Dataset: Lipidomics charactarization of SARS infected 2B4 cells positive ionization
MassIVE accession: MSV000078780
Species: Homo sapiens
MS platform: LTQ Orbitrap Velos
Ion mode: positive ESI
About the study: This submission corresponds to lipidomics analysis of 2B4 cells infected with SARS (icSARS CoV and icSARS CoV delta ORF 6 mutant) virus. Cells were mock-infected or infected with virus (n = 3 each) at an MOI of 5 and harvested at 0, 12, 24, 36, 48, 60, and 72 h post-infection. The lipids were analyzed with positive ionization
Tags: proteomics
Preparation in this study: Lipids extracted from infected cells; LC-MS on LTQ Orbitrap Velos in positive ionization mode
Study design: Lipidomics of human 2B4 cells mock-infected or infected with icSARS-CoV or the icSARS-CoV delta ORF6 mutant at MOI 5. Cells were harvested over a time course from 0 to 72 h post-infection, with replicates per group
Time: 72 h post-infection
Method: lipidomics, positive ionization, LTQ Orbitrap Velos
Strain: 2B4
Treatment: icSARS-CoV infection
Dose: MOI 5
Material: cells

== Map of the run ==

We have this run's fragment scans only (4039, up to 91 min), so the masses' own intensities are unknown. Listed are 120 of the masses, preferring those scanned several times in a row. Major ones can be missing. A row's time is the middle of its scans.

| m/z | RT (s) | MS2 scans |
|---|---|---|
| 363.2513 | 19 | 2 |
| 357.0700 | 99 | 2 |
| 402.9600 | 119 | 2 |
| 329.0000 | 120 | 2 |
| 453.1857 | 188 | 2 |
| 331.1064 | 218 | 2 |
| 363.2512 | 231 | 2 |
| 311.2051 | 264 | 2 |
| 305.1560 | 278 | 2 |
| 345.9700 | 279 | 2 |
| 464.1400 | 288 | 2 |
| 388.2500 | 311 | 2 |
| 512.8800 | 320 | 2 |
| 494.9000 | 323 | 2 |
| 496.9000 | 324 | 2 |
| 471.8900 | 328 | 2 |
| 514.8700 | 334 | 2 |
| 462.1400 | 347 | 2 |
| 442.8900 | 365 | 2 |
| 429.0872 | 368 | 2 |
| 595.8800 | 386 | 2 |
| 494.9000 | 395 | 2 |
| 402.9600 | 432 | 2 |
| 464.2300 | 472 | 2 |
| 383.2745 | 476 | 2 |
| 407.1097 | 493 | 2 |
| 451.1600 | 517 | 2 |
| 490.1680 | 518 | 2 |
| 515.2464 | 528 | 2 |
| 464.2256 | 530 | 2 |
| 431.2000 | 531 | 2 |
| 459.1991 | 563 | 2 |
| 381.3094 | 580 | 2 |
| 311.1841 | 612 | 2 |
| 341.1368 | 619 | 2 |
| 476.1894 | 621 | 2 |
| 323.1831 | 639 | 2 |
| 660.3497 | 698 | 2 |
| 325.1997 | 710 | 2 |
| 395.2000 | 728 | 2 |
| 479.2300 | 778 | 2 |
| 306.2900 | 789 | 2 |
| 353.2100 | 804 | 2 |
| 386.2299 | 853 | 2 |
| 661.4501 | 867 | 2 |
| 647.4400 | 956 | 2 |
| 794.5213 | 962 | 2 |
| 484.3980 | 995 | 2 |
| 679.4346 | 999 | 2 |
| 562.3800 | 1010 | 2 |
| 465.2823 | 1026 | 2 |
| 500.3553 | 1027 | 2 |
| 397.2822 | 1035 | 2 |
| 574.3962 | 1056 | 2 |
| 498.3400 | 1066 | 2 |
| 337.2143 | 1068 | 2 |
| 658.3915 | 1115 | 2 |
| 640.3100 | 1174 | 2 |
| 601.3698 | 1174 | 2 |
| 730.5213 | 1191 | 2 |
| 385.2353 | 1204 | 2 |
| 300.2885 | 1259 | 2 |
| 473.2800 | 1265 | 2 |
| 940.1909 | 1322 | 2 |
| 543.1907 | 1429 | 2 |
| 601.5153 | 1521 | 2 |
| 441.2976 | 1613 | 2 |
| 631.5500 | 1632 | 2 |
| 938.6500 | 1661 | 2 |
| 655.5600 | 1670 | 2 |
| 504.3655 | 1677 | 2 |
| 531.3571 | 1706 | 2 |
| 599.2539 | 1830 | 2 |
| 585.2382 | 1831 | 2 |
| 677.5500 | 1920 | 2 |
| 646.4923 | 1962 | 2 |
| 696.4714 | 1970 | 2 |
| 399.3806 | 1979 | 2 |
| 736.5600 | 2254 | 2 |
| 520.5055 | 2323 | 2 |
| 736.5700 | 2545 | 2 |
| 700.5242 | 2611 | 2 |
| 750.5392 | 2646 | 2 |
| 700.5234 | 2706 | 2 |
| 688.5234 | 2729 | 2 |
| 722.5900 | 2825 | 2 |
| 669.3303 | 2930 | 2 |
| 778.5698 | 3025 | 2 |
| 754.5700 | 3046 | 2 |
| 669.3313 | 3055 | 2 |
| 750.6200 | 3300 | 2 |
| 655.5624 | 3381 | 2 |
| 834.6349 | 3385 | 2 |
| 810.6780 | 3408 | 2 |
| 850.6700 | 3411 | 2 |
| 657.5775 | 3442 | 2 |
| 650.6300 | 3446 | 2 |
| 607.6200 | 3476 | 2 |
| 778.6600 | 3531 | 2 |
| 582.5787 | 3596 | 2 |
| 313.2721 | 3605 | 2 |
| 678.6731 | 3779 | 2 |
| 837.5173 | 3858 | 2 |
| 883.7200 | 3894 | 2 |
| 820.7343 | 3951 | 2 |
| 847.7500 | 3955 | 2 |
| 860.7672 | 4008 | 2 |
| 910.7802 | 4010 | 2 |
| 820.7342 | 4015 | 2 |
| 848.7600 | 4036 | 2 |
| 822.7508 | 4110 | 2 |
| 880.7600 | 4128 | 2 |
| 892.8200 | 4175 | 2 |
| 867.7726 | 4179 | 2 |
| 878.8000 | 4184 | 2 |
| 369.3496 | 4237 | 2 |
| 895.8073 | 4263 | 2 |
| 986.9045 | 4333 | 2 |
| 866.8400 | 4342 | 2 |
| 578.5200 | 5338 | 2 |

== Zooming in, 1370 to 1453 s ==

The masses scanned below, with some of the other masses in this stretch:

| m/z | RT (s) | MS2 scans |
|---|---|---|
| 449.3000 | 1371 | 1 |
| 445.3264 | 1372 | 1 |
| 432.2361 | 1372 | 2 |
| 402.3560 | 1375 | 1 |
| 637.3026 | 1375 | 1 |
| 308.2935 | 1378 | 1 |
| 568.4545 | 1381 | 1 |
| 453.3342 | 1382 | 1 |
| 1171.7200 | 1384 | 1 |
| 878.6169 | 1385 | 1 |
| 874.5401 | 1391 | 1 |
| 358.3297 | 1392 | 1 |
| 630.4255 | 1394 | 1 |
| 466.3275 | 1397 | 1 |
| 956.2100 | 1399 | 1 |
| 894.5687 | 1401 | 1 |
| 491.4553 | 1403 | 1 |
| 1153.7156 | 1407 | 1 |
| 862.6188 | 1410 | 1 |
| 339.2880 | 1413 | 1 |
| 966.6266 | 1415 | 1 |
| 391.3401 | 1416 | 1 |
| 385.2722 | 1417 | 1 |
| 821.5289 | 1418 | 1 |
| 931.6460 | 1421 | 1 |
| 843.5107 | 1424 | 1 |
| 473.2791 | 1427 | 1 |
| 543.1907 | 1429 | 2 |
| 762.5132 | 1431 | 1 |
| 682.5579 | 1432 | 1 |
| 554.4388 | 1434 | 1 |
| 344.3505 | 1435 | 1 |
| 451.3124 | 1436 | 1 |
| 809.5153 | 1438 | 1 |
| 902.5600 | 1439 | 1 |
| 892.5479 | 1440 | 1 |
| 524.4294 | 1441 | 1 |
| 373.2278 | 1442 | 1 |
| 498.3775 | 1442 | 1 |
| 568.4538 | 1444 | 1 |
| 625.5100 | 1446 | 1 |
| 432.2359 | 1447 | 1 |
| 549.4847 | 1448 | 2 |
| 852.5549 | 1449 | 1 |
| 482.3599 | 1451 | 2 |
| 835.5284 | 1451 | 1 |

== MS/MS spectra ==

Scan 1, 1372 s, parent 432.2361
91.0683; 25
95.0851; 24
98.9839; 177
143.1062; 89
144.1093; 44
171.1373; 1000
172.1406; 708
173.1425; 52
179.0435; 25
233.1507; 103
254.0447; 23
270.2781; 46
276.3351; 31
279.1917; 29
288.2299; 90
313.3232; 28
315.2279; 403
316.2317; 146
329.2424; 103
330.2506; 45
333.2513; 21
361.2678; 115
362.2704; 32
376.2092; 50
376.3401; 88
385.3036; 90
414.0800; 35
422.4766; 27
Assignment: By mass alone: 171.1373 C10H19O2+, 143.1062 C8H15O2+.

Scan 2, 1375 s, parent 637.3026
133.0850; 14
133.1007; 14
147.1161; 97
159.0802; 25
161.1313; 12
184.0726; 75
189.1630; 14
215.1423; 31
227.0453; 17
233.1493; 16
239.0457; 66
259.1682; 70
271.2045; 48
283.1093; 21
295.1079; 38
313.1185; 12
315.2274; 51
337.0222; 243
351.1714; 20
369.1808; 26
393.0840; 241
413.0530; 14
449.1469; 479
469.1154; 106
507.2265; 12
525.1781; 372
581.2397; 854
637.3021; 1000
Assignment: Ion formula probably C33H51O8P2+. Confidence 0.61.
Candidates for C33H50O8P2 [M+H]+, with the chance of each: CC(C)(C)c1ccc(OP2(=O)OCC3(CO2)COP(=O)(Oc2ccc(C(C)(C)C)cc2C(C)(C)C)OC3)c(C(C)(C)C)c1 0.41; not listed 0.59
Annotated peaks: m/z 147.1161 C11H15+; m/z 239.0457 C11H12O4P+; m/z 259.1682 C17H23O2+; m/z 271.2045 C19H27O+; m/z 295.1079 C15H20O4P+; m/z 337.0222 C11H15O8P2+; m/z 393.0840 C15H23O8P2+; m/z 449.1469 C19H31O8P2+ loss of C14H20; m/z 469.1154 C21H27O8P2+ loss of C12H24; m/z 525.1781 C25H35O8P2+ loss of C8H16; m/z 581.2397 C29H43O8P2+ loss of C4H8; m/z 637.3021 C33H51O8P2+ (precursor)

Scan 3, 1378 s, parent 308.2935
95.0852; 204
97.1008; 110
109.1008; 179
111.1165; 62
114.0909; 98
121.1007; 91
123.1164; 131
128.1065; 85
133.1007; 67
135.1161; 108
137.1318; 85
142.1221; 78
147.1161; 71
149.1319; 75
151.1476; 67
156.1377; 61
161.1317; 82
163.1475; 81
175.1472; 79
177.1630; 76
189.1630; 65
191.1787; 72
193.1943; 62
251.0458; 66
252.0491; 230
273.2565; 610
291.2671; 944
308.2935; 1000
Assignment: A weak lead: FA 20:2 amide, C20H37NO, [M+H]+. Confidence 0.65.
Annotated peaks: m/z 95.0852 C7H11+; m/z 97.1008 C7H13+; m/z 109.1008 C8H13+ loss of C12H25NO; m/z 111.1165 C8H15+ loss of C12H23NO; m/z 114.0909 C6H12NO+ loss of C14H26; m/z 121.1007 C9H13+ loss of C11H25NO; m/z 123.1164 C9H15+ loss of C11H23NO; m/z 128.1065 C7H14NO+ loss of C13H24; m/z 133.1007 C10H13+; m/z 135.1161 C10H15+ loss of C10H23NO; m/z 137.1318 C10H17+ loss of C10H21NO; m/z 142.1221 C8H16NO+ loss of C12H22; m/z 147.1161 C11H15+; m/z 149.1319 C11H17+ loss of C9H21NO; m/z 151.1476 C11H19+ loss of C9H19NO; m/z 156.1377 C9H18NO+ loss of C11H20; m/z 161.1317 C12H17+; m/z 163.1475 C12H19+ loss of C8H19NO; m/z 177.1630 C13H21+ loss of C7H17NO; m/z 191.1787 C14H23+ loss of C6H15NO; m/z 193.1943 C14H25+ loss of C6H13NO; m/z 273.2565 C20H33+ loss of H2O + NH3; m/z 291.2671 C20H35O+ loss of NH3; m/z 308.2935 C20H38NO+ (precursor)

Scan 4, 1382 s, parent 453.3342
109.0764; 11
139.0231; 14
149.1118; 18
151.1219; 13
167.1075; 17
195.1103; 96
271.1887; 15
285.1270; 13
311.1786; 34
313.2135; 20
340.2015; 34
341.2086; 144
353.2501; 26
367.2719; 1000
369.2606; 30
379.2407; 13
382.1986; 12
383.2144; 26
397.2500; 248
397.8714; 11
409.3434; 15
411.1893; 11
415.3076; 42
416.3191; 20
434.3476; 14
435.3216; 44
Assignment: Ion formula probably C30H45O3+. Some main peaks are unassigned, so the spectrum may be mixed.

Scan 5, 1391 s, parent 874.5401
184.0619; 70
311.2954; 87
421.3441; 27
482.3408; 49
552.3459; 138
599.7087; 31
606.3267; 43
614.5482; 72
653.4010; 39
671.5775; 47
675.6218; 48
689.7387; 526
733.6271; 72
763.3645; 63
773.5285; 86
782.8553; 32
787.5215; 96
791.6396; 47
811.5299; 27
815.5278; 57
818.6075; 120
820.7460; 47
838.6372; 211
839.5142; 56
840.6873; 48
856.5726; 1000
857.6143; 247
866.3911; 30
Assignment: Ion formula probably C45H81NO13P+. Another ion of the same compound would help confirm this. Some main peaks are unassigned, so the spectrum may be mixed.

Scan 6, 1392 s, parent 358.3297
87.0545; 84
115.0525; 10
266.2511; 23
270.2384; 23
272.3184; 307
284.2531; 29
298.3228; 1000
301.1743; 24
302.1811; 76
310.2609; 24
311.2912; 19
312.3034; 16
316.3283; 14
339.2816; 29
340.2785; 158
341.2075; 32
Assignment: Ion formula probably C21H44NO3+. A better scan would help confirm this. Confidence 0.79.

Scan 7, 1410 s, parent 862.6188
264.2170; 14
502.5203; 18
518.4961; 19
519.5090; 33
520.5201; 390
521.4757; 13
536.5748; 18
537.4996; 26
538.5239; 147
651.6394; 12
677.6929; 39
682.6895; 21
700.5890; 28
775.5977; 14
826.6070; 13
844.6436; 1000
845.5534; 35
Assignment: Ion formula probably C46H88NO13+. A better scan would help confirm this. Some main peaks are unassigned, so the spectrum may be mixed.

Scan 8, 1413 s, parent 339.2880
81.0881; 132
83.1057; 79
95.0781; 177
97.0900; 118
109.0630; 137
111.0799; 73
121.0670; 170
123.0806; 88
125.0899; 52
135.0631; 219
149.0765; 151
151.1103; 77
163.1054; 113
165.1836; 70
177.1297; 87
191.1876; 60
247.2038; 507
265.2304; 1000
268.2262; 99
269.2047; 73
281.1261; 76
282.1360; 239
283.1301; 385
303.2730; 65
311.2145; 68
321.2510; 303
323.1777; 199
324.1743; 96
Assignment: Composition C21H39O3+; not identified further. A better scan would help confirm this. Some main peaks are unassigned, so the spectrum may be mixed.

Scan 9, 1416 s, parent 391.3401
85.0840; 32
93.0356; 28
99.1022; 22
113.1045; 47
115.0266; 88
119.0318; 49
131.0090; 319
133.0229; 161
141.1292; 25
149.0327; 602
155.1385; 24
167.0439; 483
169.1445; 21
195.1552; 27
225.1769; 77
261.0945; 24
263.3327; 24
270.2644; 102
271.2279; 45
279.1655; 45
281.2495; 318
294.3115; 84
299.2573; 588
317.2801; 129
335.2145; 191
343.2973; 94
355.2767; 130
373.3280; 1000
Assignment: Composition C22H47O5+; not identified further. A better scan would help confirm this. Some main peaks are unassigned, so the spectrum may be mixed.

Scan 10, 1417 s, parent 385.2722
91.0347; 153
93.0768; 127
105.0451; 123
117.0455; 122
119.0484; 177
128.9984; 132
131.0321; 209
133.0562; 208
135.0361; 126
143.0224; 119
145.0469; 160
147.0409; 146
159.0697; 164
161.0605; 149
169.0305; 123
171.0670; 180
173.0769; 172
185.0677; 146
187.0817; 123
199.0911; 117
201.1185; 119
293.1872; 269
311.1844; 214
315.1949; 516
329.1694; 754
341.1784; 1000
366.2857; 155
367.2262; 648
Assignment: Composition C25H37O3+; not identified further. A better scan would help confirm this. Some main peaks are unassigned, so the spectrum may be mixed.

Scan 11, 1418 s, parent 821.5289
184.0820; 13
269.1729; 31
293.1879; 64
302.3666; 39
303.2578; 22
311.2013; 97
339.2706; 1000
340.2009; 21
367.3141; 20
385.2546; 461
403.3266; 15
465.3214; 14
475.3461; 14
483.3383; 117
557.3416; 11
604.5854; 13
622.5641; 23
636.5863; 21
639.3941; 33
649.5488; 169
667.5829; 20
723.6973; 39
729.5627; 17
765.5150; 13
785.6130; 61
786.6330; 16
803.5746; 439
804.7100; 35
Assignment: Ion formula probably C46H78O10P+. A better scan would help confirm this.

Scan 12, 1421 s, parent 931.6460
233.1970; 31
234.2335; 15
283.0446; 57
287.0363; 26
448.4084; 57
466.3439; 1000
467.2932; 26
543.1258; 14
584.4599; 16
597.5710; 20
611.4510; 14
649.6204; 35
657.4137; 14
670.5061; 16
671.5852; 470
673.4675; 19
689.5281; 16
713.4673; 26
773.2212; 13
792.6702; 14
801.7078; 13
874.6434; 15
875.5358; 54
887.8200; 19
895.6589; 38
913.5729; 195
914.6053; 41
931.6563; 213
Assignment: A weak lead: LPE O-18:1, C23H48NO6P, [2M+H]+. Another ion of the same compound would help confirm this. Confidence 0.54.

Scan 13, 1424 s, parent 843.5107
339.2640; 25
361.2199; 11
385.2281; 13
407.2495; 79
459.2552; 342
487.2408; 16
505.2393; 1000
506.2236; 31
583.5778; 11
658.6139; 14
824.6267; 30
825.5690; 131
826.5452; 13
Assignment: Ion formula probably C46H77NaO10P+. A better scan would help confirm this.

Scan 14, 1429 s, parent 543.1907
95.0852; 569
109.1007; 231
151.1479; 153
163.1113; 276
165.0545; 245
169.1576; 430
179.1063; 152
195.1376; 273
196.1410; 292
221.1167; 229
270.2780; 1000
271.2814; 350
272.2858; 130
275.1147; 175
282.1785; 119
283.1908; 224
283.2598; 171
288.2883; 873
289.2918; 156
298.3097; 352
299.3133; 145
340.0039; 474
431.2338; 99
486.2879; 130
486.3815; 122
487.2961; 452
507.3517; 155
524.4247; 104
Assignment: By mass alone: 163.1113 C11H15O+, 151.1479 C11H19+, 109.1007 C8H13+, 95.0852 C7H11+.

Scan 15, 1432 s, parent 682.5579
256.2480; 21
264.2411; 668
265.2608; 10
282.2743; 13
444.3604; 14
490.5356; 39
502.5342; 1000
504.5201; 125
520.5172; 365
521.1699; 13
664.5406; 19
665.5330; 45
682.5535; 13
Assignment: Likely the lipid HexCer 34:1;O2 (C40H77NO8, [M+H-H2O]+). A better scan would help confirm this. Confidence 0.78.
Annotated peaks: m/z 502.5342 C35H68N+ loss of C5H8O7; m/z 665.5330 C40H73O7+ loss of NH3; m/z 682.5535 C40H76NO7+ (precursor)

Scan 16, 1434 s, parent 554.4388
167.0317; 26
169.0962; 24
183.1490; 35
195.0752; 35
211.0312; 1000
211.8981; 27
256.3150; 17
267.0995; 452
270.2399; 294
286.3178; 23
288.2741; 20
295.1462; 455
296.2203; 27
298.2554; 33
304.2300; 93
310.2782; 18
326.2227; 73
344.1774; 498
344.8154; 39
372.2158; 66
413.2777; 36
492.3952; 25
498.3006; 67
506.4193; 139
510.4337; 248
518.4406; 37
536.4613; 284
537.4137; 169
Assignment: Ion formula probably C32H60NO6+. A better scan would help confirm this.

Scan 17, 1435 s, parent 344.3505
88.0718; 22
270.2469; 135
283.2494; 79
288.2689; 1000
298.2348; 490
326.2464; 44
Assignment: Ion formula probably C21H46NO2+. A better scan would help confirm this. Some main peaks are unassigned, so the spectrum may be mixed.

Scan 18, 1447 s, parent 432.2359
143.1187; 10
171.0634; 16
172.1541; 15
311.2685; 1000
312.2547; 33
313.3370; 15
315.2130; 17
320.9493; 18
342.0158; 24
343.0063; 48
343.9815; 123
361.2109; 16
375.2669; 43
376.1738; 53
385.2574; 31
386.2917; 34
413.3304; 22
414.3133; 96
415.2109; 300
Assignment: Mass differences fit NH3 to 415.2109. Formula candidates: C21H36N3NaO3P+, score 0.09.

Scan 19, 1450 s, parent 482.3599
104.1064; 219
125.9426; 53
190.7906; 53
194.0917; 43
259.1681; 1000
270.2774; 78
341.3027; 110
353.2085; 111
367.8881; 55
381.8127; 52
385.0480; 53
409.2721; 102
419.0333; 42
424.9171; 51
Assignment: Formula candidates: C31H48NO3+, score 0.74. Assuming C31H48NO3+: fragment formulas: 409.2721 C27H37O3+, 353.2085 C23H29O3+, 341.3027 C21H41O3+, 270.2774 C17H36NO+, 259.1681 C17H23O2+, 104.1064 C5H14NO+.

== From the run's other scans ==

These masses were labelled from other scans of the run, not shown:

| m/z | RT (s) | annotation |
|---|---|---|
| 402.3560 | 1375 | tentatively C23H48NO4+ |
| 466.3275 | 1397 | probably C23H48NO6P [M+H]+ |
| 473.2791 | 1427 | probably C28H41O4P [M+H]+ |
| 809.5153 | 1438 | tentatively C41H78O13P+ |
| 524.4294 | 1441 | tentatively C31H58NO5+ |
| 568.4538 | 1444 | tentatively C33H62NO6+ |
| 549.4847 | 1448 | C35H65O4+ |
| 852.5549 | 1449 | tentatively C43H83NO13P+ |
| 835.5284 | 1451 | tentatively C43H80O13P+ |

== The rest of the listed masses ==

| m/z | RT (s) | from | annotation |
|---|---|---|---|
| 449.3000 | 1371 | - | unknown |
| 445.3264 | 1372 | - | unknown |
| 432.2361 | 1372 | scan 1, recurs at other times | unknown (perhaps background, or a peak's tail) |
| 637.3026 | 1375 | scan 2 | tentatively C33H51O8P2+ |
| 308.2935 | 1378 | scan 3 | tentatively FA 20:2 amide, C20H37NO [M+H]+ |
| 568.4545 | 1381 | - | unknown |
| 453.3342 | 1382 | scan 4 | tentatively C30H45O3+ (the spectrum may be mixed) |
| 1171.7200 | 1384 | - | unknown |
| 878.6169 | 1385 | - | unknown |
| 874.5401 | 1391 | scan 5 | tentatively C45H81NO13P+ (the spectrum may be mixed) |
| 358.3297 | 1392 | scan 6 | tentatively C21H44NO3+ |
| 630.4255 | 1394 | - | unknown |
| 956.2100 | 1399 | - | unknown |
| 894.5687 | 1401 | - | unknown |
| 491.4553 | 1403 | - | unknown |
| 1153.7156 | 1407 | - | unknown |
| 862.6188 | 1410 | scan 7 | tentatively C46H88NO13+ (the spectrum may be mixed) |
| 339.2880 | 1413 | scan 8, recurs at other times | probably C21H39O3+ (the spectrum may be mixed) (perhaps background, or a peak's tail) |
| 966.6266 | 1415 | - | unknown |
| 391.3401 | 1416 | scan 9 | probably C22H47O5+ (the spectrum may be mixed) |
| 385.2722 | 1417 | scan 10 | probably C25H37O3+ (the spectrum may be mixed) |
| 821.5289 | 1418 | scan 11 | tentatively C46H78O10P+ |
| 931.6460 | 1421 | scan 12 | tentatively LPE O-18:1, C23H48NO6P [2M+H]+ |
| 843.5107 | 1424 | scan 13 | tentatively C46H77NaO10P+ |
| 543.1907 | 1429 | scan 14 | unknown |
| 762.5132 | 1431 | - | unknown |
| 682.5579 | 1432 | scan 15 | likely HexCer 34:1;O2, C40H77NO8 [M+H-H2O]+ |
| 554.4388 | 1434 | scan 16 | tentatively C32H60NO6+ |
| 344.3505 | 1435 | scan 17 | tentatively C21H46NO2+ (the spectrum may be mixed) |
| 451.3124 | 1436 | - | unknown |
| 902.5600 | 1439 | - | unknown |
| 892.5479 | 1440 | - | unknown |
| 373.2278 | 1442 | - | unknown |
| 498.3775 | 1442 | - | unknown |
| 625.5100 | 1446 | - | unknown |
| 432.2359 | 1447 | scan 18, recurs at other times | unknown (perhaps background, or a peak's tail) |
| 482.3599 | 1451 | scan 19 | unknown |